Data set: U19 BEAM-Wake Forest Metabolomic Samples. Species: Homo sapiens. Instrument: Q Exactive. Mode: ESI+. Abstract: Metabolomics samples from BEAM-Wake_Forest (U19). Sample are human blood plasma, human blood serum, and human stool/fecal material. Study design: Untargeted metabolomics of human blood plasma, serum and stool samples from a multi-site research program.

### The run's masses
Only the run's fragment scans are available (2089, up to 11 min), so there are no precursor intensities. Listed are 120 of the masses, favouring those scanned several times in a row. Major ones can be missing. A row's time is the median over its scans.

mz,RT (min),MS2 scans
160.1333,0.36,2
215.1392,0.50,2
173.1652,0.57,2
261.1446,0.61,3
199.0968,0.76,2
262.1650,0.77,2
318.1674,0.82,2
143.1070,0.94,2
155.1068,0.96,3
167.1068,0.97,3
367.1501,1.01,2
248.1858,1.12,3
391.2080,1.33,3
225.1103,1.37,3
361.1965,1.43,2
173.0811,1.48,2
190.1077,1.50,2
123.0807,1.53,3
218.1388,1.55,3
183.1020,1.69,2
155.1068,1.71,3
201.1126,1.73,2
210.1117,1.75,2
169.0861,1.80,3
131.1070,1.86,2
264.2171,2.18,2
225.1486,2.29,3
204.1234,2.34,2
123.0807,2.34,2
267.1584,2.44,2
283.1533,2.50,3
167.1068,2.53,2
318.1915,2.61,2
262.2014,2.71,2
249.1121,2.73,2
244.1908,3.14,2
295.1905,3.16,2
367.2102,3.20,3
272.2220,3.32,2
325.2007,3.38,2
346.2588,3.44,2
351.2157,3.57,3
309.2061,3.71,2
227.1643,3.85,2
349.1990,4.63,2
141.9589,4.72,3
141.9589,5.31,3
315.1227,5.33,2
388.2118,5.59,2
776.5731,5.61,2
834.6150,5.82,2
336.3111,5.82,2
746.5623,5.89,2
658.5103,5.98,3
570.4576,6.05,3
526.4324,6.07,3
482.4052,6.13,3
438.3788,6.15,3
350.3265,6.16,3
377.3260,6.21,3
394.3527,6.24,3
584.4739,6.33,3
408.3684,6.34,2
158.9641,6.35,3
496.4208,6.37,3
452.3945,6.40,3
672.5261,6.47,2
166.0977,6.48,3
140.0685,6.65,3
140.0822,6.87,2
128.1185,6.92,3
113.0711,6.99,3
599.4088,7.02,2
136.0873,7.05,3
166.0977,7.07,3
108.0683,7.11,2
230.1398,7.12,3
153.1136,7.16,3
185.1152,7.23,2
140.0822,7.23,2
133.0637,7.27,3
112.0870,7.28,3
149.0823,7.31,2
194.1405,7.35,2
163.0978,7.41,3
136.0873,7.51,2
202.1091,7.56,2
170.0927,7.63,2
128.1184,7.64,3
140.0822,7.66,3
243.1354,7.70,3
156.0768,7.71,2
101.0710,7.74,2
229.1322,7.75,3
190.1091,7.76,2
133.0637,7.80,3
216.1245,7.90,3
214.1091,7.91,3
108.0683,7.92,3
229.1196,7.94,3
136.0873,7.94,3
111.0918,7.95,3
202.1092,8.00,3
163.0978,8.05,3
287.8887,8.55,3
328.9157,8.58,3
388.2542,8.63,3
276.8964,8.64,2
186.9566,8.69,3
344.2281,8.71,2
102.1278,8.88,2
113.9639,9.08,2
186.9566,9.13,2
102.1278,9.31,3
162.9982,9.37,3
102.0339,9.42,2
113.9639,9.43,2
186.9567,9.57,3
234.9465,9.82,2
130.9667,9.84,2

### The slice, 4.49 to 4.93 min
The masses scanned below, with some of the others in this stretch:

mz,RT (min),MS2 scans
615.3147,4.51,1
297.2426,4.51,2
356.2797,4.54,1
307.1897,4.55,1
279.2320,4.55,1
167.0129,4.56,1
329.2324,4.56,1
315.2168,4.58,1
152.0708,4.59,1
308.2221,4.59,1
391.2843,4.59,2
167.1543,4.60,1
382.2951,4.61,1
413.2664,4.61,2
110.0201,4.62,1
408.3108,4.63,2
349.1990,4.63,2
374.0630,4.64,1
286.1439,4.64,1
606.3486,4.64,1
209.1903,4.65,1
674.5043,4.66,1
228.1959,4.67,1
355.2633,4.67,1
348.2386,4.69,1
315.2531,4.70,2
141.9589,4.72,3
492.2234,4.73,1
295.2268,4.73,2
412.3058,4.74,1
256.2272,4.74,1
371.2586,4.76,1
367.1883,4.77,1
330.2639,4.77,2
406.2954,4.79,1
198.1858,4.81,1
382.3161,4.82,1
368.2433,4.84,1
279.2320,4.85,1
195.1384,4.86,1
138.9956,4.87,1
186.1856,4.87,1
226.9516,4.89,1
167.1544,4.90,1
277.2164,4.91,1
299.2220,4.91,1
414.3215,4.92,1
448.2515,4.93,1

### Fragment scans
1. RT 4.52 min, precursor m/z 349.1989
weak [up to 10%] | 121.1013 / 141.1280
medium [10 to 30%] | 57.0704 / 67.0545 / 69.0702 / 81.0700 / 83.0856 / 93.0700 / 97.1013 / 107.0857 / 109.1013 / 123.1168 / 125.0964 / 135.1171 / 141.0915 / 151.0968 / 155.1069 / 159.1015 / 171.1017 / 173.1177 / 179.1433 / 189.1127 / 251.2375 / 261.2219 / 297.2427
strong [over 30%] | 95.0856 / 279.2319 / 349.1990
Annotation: Best ion formula, uncertain: C18H30NaO5+. (p = 0.57).
Annotated peaks:
- 57.0704: C4H9+
- 67.0545: C5H7+
- 69.0702: C5H9+
- 81.0700: C6H9+
- 83.0856: C6H11+
- 93.0700: C7H9+
- 95.0856: C7H11+
- 97.1013: C7H13+
- 107.0857: C8H11+
- 109.1013: C8H13+
- 121.1013: C9H13+
- 123.1168: C9H15+
- 125.0964: C8H13O+
- 135.1171: C10H15+
- 141.0915: C8H13O2+
- 141.1280: C9H17O+
- 151.0968: C6H15O4+
- 155.1069: C9H15O2+
- 159.1015: C8H15O3+
- 171.1017: C9H15O3+
- 173.1177: C9H17O3+
- 179.1433: C12H19O+
- 189.1127: C9H17O4+
- 349.1990: C18H30NaO5+ (precursor)

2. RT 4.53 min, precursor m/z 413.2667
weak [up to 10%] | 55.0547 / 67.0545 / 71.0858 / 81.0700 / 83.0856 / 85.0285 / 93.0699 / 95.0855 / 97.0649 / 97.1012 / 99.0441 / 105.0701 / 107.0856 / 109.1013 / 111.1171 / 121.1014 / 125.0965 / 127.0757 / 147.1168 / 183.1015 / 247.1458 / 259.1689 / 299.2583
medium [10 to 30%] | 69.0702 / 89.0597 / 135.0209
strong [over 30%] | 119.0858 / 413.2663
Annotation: Likely formula C24H38O4 ([M+Na]+, ion C24H38NaO4+). A better scan would help confirm this. (p = 0.75).
Annotated peaks:
- 55.0547: C4H7+
- 67.0545: C5H7+
- 69.0702: C5H9+
- 71.0858: C5H11+
- 81.0700: C6H9+
- 83.0856: C6H11+
- 85.0285: C4H5O2+
- 93.0699: C7H9+
- 95.0855: C7H11+
- 97.0649: C6H9O+
- 97.1012: C7H13+
- 99.0441: C5H7O2+
- 105.0701: C8H9+
- 107.0856: C8H11+
- 109.1013: C8H13+
- 111.1171: C8H15+
- 119.0858: C9H11+
- 121.1014: C9H13+
- 125.0965: C8H13O+
- 127.0757: C7H11O2+
- 147.1168: C11H15+
- 183.1015: C10H15O3+
- 259.1689: C17H23O2+
- 299.2583: C18H35O3+
- 413.2663: C24H38NaO4+ (precursor)
Chance of each structure for C24H38O4 [M+Na]+:
- 0.06 antroquinonol, COC1=C(OC)C(O)C(CC=C(C)CCC=C(C)CCC=C(C)C)C(C)C1=O
- 0.04 CCCC=CC=CC=CCCCCCCCC1(C)CC2(C)OC(=O)CC2OO1
- 0.90 none of these

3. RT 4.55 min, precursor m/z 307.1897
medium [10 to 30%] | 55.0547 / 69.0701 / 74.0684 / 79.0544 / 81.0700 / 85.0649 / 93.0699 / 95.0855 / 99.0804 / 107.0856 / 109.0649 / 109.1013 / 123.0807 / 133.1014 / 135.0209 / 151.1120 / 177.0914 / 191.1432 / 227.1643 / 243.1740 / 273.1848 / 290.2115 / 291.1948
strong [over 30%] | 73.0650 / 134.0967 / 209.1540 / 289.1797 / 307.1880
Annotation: Mass differences fit H2O to 289.1797, CH2O2 + H2O to 243.1740. Formula candidates: C18H27O4+, score 0.76. Assuming C18H27O4+: peaks explained: 289.1797 C18H25O3+, 243.1740 C17H23O+, 227.1643 C13H23O3+, 209.1540 C13H21O2+, 191.1432 C13H19O+, 177.0914 C11H13O2+, 151.1120 C10H15O+, 133.1014 C10H13+, 123.0807 C8H11O+, 109.1013 C8H13+, 109.0649 C7H9O+, 107.0856 C8H11+, 99.0804 C6H11O+, 95.0855 C7H11+, 93.0699 C7H9+, 85.0649 C5H9O+, 81.0700 C6H9+, 79.0544 C6H7+, 73.0650 C4H9O+, 69.0701 C5H9+, 55.0547 C4H7+.

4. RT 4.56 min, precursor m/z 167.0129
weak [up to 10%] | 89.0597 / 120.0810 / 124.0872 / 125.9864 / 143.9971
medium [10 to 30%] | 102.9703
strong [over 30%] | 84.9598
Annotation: Reads as inorganic or metal-containing ion. (p = 0.80)

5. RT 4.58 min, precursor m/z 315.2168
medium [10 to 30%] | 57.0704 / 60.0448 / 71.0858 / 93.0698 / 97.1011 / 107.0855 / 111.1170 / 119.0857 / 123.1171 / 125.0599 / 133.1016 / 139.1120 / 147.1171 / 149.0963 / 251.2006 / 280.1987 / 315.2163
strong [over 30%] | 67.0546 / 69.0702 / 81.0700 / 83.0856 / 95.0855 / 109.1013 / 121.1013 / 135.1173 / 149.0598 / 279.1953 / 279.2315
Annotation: Likely formula C17H30O5 ([M+H]+, ion C17H31O5+). (p = 0.80).
Annotated peaks:
- 57.0704: C4H9+
- 67.0546: C5H7+
- 69.0702: C5H9+
- 71.0858: C5H11+
- 81.0700: C6H9+
- 83.0856: C6H11+
- 93.0698: C7H9+
- 95.0855: C7H11+
- 97.1011: C7H13+
- 107.0855: C8H11+
- 109.1013: C8H13+
- 111.1170: C8H15+
- 119.0857: C9H11+
- 121.1013: C9H13+
- 123.1171: C9H15+
- 125.0599: C7H9O2+
- 133.1016: C10H13+
- 135.1173: C10H15+
- 139.1120: C9H15O+
- 147.1171: C11H15+
- 149.0598: C9H9O2+
- 149.0963: C10H13O+
- 251.2006: C16H27O2+ (loss of CH2O2 + H2O)
- 279.1953: C17H27O3+ (loss of 2 H2O)
- 315.2163: C17H31O5+ (precursor)

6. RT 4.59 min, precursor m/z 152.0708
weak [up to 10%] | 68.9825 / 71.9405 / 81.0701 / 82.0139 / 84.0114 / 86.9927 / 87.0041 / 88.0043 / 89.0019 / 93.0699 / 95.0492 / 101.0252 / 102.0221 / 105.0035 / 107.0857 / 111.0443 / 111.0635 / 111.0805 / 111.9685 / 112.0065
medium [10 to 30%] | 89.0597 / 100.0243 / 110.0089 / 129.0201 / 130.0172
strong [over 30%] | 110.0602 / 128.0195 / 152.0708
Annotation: Likely Acetaminophen, CC(=O)Nc1ccc(O)cc1 or a close isomer (C8H9NO2, [M+H]+).

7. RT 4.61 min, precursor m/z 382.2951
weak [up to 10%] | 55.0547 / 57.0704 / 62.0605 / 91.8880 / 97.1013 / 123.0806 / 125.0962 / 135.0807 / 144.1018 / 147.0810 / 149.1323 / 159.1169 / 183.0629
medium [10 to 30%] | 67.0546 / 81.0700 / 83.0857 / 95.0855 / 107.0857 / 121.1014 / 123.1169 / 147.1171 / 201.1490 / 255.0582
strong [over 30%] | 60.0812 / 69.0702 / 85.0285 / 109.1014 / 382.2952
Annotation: Composition C22H40NO4+; not identified further. (p = 1.00).
Annotated peaks:
- 55.0547: C4H7+
- 57.0704: C4H9+
- 60.0812: C3H10N+
- 62.0605: C2H8NO+
- 67.0546: C5H7+
- 69.0702: C5H9+
- 81.0700: C6H9+
- 83.0857: C6H11+
- 85.0285: C4H5O2+
- 95.0855: C7H11+
- 97.1013: C7H13+
- 107.0857: C8H11+
- 109.1014: C8H13+
- 121.1014: C9H13+
- 123.0806: C8H11O+
- 123.1169: C9H15+
- 125.0962: C8H13O+
- 135.0807: C9H11O+
- 144.1018: C7H14NO2+
- 147.0810: C10H11O+
- 147.1171: C11H15+
- 149.1323: C11H17+
- 159.1169: C12H15+
- 201.1490: C11H21O3+
- 382.2952: C22H40NO4+ (precursor)

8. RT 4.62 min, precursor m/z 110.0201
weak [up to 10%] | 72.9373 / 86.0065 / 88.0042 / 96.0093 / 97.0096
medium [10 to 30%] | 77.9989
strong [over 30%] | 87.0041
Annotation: Reads as inorganic or metal-containing ion. A better scan would help confirm this. (p = 0.89)

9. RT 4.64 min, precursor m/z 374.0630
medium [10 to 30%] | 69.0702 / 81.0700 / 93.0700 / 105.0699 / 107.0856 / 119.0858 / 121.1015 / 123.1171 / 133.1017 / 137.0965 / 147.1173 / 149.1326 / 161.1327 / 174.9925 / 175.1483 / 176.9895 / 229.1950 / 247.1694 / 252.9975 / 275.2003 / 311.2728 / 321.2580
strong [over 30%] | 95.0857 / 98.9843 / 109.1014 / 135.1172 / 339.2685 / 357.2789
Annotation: Reads as inorganic or metal-containing ion. A better scan would help confirm this. (p = 0.78)

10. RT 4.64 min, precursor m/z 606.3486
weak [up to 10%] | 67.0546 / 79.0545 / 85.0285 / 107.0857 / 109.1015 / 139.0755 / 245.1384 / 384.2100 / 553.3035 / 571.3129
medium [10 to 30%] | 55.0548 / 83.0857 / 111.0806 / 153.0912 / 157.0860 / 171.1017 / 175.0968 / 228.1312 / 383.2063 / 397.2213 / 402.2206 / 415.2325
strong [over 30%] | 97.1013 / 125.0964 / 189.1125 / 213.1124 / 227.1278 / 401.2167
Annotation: Best ion formula, uncertain: C29H52NO12+.
Annotated peaks:
- 55.0548: C4H7+
- 67.0546: C5H7+
- 79.0545: C6H7+
- 83.0857: C6H11+
- 85.0285: C4H5O2+
- 97.1013: C7H13+
- 107.0857: C8H11+
- 109.1015: C8H13+
- 111.0806: C7H11O+
- 125.0964: C8H13O+
- 139.0755: C8H11O2+
- 153.0912: C9H13O2+
- 157.0860: C8H13O3+
- 171.1017: C9H15O3+
- 175.0968: C8H15O4+
- 189.1125: C9H17O4+
- 213.1124: C11H17O4+
- 227.1278: C12H19O4+
- 245.1384: C12H21O5+
- 383.2063: C20H31O7+
- 401.2167: C20H33O8+
- 415.2325: C21H35O8+
- 571.3129: C29H47O11+ (loss of H2O + NH3)

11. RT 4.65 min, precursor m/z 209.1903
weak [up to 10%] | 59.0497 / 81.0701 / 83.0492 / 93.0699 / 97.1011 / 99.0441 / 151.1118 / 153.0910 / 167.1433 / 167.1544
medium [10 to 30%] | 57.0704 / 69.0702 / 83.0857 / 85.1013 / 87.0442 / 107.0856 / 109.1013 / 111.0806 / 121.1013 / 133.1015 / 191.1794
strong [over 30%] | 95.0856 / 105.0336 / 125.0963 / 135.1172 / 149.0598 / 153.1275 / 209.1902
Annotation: Composition C14H25O+; not identified further. (p = 1.00).
Annotated peaks:
- 57.0704: C4H9+
- 59.0497: C3H7O+
- 69.0702: C5H9+
- 81.0701: C6H9+
- 83.0492: C5H7O+
- 83.0857: C6H11+
- 85.1013: C6H13+
- 93.0699: C7H9+
- 95.0856: C7H11+
- 97.1011: C7H13+
- 107.0856: C8H11+
- 109.1013: C8H13+
- 111.0806: C7H11O+ (loss of C7H14)
- 121.1013: C9H13+ (loss of C5H12O)
- 125.0963: C8H13O+ (loss of C6H12)
- 135.1172: C10H15+ (loss of C4H10O)
- 151.1118: C10H15O+ (loss of C4H10)
- 153.1275: C10H17O+ (loss of C4H8)
- 167.1433: C11H19O+ (loss of C3H6)
- 191.1794: C14H23+ (loss of H2O)
- 209.1902: C14H25O+ (precursor)

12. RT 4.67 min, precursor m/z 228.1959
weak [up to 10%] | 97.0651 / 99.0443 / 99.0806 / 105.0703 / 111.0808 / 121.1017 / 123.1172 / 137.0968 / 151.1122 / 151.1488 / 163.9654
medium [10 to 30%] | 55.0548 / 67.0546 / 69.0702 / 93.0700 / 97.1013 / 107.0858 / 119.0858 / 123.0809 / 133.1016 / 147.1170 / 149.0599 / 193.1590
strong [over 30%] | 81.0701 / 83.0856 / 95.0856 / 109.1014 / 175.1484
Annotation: Composition C13H26NO2+; not identified further. (p = 1.00). Likely class: Fatty Acyls.
Annotated peaks:
- 55.0548: C4H7+
- 67.0546: C5H7+
- 69.0702: C5H9+
- 81.0701: C6H9+
- 83.0856: C6H11+
- 93.0700: C7H9+
- 95.0856: C7H11+
- 97.0651: C6H9O+
- 97.1013: C7H13+
- 99.0443: C5H7O2+
- 99.0806: C6H11O+
- 105.0703: C8H9+
- 107.0858: C8H11+
- 109.1014: C8H13+
- 111.0808: C7H11O+
- 119.0858: C9H11+
- 121.1017: C9H13+
- 123.0809: C8H11O+
- 123.1172: C9H15+
- 133.1016: C10H13+
- 147.1170: C11H15+
- 151.1122: C10H15O+
- 151.1488: C11H19+ (loss of C2H7NO2)
- 175.1484: C13H19+ (loss of 2 H2O + NH3)
- 193.1590: C13H21O+ (loss of H2O + NH3)

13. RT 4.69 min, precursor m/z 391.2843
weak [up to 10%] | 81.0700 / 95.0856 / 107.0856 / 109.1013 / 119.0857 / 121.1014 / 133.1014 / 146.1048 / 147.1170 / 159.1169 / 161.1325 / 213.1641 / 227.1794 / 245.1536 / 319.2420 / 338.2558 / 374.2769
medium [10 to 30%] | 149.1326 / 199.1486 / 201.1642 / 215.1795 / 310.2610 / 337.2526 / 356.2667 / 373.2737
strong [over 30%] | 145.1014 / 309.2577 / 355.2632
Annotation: 12-Ketolithocholic acid, C24H38O4, [M+H]+, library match (level 2). SMILES CC(CCC(=O)O)C1CCC2C3CCC4CC(O)CCC4(C)C3CC(=O)C12C.
Annotated peaks:
- 81.0700: C6H9+
- 95.0856: C7H11+
- 107.0856: C8H11+
- 109.1013: C8H13+
- 119.0857: C9H11+
- 121.1014: C9H13+
- 133.1014: C10H13+
- 145.1014: C11H13+
- 147.1170: C11H15+
- 149.1326: C11H17+
- 159.1169: C12H15+
- 161.1325: C12H17+
- 199.1486: C15H19+
- 201.1642: C15H21+
- 213.1641: C16H21+
- 215.1795: C16H23+
- 227.1794: C17H23+
- 245.1536: C16H21O2+
- 309.2577: C23H33+
- 319.2420: C24H31+
- 337.2526: C24H33O+ (loss of 3 H2O)
- 355.2632: C24H35O2+ (loss of 2 H2O)
- 373.2737: C24H37O3+ (loss of H2O)

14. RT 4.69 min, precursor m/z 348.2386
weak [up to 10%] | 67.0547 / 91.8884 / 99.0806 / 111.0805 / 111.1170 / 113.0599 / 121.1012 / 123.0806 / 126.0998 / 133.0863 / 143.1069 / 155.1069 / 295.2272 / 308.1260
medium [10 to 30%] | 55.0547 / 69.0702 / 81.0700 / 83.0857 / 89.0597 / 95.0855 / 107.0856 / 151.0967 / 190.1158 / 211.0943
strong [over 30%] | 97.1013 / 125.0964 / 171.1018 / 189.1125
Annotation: Likely formula C17H30O6 ([M+NH4]+, ion C17H34NO6+). (p = 0.92).
Annotated peaks:
- 55.0547: C4H7+
- 67.0547: C5H7+
- 69.0702: C5H9+
- 81.0700: C6H9+
- 83.0857: C6H11+
- 89.0597: C4H9O2+
- 95.0855: C7H11+
- 97.1013: C7H13+
- 99.0806: C6H11O+
- 107.0856: C8H11+
- 111.0805: C7H11O+
- 111.1170: C8H15+
- 113.0599: C6H9O2+
- 121.1012: C9H13+
- 123.0806: C8H11O+
- 125.0964: C8H13O+
- 133.0863: C6H13O3+
- 143.1069: C8H15O2+
- 151.0967: C6H15O4+
- 155.1069: C9H15O2+
- 171.1018: C9H15O3+
- 189.1125: C9H17O4+

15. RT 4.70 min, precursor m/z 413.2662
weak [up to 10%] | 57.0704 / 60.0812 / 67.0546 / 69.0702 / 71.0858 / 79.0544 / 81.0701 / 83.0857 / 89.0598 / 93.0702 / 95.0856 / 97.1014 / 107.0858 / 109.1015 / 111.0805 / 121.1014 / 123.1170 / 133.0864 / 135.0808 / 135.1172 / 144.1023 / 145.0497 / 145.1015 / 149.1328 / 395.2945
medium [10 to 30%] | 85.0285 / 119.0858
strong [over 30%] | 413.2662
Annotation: Likely formula C24H38O4 ([M+Na]+, ion C24H38NaO4+). (p = 0.92).
Annotated peaks:
- 57.0704: C4H9+
- 67.0546: C5H7+
- 69.0702: C5H9+
- 71.0858: C5H11+
- 79.0544: C6H7+
- 81.0701: C6H9+
- 83.0857: C6H11+
- 85.0285: C4H5O2+
- 93.0702: C7H9+
- 95.0856: C7H11+
- 97.1014: C7H13+
- 107.0858: C8H11+
- 109.1015: C8H13+
- 111.0805: C7H11O+
- 119.0858: C9H11+
- 121.1014: C9H13+
- 123.1170: C9H15+
- 135.0808: C9H11O+
- 135.1172: C10H15+
- 145.0497: C6H9O4+
- 145.1015: C11H13+
- 149.1328: C11H17+
- 413.2662: C24H38NaO4+ (precursor)
Chance of each structure for C24H38O4 [M+Na]+:
- 0.08 12-Ketolithocholic acid, CC(CCC(=O)O)C1CCC2C3CCC4CC(O)CCC4(C)C3CC(=O)C12C
- 0.08 7alpha-hydroxy-3-oxo-5beta-cholan-24-oate, CC(CCC(=O)O)C1CCC2C3C(O)CC4CC(=O)CCC4(C)C3CCC12C
- 0.07 CC(CCC(=O)O)C1CCC2C3CC(=O)C4CC(O)CCC4(C)C3CCC12C
- 0.77 none of these

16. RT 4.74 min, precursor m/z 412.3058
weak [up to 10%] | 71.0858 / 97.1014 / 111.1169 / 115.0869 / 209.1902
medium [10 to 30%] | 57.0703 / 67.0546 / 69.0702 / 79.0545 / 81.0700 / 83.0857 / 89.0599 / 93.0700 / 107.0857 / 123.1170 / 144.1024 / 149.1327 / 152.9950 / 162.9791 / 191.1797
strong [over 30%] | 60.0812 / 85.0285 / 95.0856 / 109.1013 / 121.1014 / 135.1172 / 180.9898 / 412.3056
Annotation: Lipid: CAR 16:2;O (C23H41NO5, [M+H]+).
Annotated peaks:
- 57.0703: C4H9+
- 60.0812: C3H10N+
- 67.0546: C5H7+
- 69.0702: C5H9+
- 71.0858: C5H11+
- 79.0545: C6H7+
- 81.0700: C6H9+
- 83.0857: C6H11+
- 85.0285: C4H5O2+
- 93.0700: C7H9+
- 95.0856: C7H11+
- 97.1014: C7H13+
- 107.0857: C8H11+
- 109.1013: C8H13+
- 111.1169: C8H15+
- 121.1014: C9H13+
- 123.1170: C9H15+
- 135.1172: C10H15+
- 144.1024: C7H14NO2+
- 149.1327: C11H17+
- 191.1797: C14H23+
- 209.1902: C14H25O+
- 412.3056: C23H42NO5+ (precursor)

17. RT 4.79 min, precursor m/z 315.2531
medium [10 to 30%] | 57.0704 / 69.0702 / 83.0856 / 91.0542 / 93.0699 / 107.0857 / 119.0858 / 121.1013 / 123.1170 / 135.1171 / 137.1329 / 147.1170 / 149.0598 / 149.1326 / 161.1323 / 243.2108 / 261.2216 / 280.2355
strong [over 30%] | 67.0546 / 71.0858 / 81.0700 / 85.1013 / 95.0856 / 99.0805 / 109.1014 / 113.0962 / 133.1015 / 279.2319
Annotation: Likely formula C18H34O4 ([M+H]+, ion C18H35O4+). (p = 0.93).
Annotated peaks:
- 57.0704: C4H9+
- 67.0546: C5H7+
- 69.0702: C5H9+
- 71.0858: C5H11+
- 81.0700: C6H9+
- 83.0856: C6H11+
- 85.1013: C6H13+
- 91.0542: C7H7+
- 93.0699: C7H9+
- 95.0856: C7H11+
- 99.0805: C6H11O+
- 107.0857: C8H11+
- 109.1014: C8H13+
- 113.0962: C7H13O+
- 119.0858: C9H11+
- 121.1013: C9H13+
- 123.1170: C9H15+
- 133.1015: C10H13+
- 135.1171: C10H15+
- 137.1329: C10H17+
- 147.1170: C11H15+
- 149.1326: C11H17+
- 161.1323: C12H17+
- 243.2108: C18H27+
- 261.2216: C18H29O+ (loss of 3 H2O)
- 279.2319: C18H31O2+ (loss of 2 H2O)

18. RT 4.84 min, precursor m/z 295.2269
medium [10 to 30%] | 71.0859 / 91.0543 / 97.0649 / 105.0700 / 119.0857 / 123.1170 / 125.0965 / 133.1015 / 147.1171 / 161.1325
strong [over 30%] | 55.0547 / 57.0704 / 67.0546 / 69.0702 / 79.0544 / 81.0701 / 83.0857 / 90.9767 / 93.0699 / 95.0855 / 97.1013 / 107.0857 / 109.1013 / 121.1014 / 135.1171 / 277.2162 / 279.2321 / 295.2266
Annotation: Composition C18H31O3+; not identified further. (p = 1.00).
Annotated peaks:
- 55.0547: C4H7+
- 57.0704: C4H9+
- 67.0546: C5H7+
- 69.0702: C5H9+
- 71.0859: C5H11+
- 79.0544: C6H7+
- 81.0701: C6H9+
- 83.0857: C6H11+
- 91.0543: C7H7+
- 93.0699: C7H9+
- 95.0855: C7H11+
- 97.0649: C6H9O+
- 97.1013: C7H13+
- 105.0700: C8H9+
- 107.0857: C8H11+
- 109.1013: C8H13+
- 119.0857: C9H11+
- 121.1014: C9H13+
- 123.1170: C9H15+
- 125.0965: C8H13O+
- 133.1015: C10H13+
- 135.1171: C10H15+
- 147.1171: C11H15+
- 161.1325: C12H17+
- 277.2162: C18H29O2+ (loss of H2O)
- 295.2266: C18H31O3+ (precursor)

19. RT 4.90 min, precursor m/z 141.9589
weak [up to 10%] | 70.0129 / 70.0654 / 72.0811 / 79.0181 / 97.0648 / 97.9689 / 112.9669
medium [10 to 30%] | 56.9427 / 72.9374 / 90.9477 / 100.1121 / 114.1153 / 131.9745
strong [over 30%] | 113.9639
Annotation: Reads as inorganic or metal-containing ion. (p = 0.80)

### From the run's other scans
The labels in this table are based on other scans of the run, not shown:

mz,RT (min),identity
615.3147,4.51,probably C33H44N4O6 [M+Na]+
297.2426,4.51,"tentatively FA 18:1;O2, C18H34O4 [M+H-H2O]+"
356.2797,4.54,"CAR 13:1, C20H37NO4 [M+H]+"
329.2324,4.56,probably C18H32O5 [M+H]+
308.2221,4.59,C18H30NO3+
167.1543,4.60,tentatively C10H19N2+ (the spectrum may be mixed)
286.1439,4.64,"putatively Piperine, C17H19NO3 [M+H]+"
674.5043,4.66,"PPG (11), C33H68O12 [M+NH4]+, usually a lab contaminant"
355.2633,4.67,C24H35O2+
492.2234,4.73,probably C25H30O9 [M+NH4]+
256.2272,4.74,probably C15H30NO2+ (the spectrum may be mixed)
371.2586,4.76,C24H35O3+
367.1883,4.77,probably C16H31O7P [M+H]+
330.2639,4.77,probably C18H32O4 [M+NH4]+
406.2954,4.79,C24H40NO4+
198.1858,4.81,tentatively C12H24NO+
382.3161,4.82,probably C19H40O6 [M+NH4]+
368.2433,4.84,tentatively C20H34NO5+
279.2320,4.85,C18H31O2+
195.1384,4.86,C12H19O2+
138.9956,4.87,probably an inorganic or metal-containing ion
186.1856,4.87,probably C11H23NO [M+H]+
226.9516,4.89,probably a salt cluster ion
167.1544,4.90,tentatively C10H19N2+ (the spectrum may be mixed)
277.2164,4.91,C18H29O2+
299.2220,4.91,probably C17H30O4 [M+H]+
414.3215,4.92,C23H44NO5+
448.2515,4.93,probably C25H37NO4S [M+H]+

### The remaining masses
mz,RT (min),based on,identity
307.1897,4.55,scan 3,no label
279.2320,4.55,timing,probably [M+H-2H2O]+ of the molecule that gives 297.2426 (tentatively FA 18:1;O2)
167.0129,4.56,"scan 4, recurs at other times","probably an inorganic or metal-containing ion (perhaps background, or a peak's tail)"
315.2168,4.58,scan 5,probably C17H30O5 [M+H]+
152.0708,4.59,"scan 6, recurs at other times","likely Acetaminophen or an isomer, C8H9NO2 [M+H]+ (perhaps background, or a peak's tail)"
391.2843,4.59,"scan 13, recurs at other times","putatively 12-Ketolithocholic acid, C24H38O4 [M+H]+ (perhaps background, or a peak's tail)"
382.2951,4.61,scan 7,C22H40NO4+
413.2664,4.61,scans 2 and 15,probably C24H38O4 [M+Na]+
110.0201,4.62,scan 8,probably an inorganic or metal-containing ion
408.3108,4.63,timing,probably [M+NH4]+ of the molecule that gives 413.2664 (C24H38O4)
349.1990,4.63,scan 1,tentatively C18H30NaO5+
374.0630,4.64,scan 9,probably an inorganic or metal-containing ion
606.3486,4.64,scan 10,tentatively C29H52NO12+
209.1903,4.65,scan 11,C14H25O+
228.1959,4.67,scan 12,C13H26NO2+
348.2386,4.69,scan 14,probably C17H30O6 [M+NH4]+
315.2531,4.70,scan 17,probably C18H34O4 [M+H]+
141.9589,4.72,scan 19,probably an inorganic or metal-containing ion
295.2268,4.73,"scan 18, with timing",probably [M+H-H2O]+ of the molecule that gives 330.2639 (C18H32O4)
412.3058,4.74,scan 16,"CAR 16:2;O, C23H41NO5 [M+H]+"

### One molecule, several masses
- At 4.51 min, 2 masses probably come from one molecule, tentatively FA 18:1;O2 (C18H34O4): 297.2426 [M+H-H2O]+ and 279.2320 [M+H-2H2O]+.
- At 4.61 min, 2 masses probably come from one molecule, C24H38O4: 413.2664 [M+Na]+ and 408.3108 [M+NH4]+.
- At 4.77 min, 2 masses probably come from one molecule, C18H32O4: 330.2639 [M+NH4]+ and 295.2268 [M+H-H2O]+.